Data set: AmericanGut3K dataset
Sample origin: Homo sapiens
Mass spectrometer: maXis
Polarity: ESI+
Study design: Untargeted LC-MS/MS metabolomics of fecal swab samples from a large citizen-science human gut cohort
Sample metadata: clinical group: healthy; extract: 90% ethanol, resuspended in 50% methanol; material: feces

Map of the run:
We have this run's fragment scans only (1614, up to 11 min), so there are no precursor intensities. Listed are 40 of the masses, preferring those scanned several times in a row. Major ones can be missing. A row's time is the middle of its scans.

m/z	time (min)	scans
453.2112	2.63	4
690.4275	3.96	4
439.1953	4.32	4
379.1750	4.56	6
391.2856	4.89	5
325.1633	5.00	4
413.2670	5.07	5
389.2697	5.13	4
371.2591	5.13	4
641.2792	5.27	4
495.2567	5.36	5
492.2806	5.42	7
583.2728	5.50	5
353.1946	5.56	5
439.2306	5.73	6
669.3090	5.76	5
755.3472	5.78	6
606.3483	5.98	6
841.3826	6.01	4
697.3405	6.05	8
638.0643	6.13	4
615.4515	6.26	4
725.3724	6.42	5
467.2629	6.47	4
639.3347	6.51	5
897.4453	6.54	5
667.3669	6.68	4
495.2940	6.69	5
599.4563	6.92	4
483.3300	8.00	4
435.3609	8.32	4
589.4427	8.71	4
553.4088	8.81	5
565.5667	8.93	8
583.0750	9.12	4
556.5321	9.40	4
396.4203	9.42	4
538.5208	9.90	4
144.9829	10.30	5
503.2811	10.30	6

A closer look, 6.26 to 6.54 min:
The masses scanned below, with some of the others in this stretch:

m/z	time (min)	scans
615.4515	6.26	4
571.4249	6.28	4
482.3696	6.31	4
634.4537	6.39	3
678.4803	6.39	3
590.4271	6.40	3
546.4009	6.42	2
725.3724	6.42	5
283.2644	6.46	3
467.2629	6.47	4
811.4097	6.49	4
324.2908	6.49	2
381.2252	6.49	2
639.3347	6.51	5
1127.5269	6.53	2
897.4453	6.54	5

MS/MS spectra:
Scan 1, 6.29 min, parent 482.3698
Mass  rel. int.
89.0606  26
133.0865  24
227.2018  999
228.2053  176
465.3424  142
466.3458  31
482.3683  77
Ion formula probably C24H52NO8+. The call may need more than this one scan.

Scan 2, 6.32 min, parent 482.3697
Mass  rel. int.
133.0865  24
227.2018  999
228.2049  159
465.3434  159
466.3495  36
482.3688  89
Ion formula probably C24H52NO8+. The call may need more than this one scan.

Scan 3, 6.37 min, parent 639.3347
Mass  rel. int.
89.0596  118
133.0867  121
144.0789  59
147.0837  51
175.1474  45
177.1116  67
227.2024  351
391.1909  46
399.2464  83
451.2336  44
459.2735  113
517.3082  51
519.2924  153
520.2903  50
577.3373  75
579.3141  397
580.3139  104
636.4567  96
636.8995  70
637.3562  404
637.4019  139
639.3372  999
Ion formula probably C31H52NaO12+. This scan alone may not settle the call.

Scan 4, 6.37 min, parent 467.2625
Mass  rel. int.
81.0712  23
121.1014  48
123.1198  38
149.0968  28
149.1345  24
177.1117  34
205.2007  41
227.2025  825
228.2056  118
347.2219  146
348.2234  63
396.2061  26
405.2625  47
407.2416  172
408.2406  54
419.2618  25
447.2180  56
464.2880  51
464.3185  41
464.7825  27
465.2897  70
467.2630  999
Ion formula probably C23H40NaO8+. This scan alone may not settle the call.

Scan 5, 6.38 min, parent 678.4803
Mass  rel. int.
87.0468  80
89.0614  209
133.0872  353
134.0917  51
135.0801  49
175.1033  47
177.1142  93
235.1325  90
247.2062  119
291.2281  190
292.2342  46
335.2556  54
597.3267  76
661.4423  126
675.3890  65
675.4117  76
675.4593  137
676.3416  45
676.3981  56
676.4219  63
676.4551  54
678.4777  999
Ion formula probably C35H68NO11+. This scan alone may not settle the call.

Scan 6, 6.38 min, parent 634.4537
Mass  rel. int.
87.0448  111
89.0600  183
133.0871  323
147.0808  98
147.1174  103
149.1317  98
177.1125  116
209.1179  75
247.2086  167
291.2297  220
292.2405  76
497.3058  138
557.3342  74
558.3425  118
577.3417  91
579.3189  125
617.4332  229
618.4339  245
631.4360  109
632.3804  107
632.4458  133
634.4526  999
The ion is C33H64NO10+. This scan alone may not settle the call.

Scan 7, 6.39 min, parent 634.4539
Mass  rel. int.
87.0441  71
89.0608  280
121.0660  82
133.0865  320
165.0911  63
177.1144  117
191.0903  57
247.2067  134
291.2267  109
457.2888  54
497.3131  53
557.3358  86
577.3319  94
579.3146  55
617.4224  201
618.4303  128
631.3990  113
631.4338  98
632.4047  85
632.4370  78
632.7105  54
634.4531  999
The ion is C33H64NO10+.

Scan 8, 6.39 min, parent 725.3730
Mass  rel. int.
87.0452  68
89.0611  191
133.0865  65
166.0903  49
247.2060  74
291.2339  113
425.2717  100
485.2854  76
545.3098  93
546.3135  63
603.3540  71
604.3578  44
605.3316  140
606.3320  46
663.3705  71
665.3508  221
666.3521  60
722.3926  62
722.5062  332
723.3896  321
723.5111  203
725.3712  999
Ion formula probably C35H58NaO14+. This scan alone may not settle the call.

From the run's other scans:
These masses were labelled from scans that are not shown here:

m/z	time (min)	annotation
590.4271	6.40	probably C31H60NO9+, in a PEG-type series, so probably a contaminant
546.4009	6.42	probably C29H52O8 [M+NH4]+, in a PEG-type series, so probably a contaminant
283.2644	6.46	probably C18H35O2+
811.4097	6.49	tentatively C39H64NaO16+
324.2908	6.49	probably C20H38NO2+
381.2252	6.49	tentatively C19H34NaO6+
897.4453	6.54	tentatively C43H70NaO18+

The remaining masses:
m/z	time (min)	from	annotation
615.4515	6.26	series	likely a PEG-type polymer or detergent, one of a series 44.026 Da apart in neutral mass
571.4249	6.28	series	likely a PEG-type polymer or detergent, one of a series 44.026 Da apart in neutral mass
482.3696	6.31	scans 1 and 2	tentatively C24H52NO8+
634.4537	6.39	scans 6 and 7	probably C33H64NO10+, in a PEG-type series, so probably a contaminant
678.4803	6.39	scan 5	tentatively C35H68NO11+, in a PEG-type series, so probably a contaminant
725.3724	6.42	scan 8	tentatively C35H58NaO14+
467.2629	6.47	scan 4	tentatively C23H40NaO8+
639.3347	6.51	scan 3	tentatively C31H52NaO12+
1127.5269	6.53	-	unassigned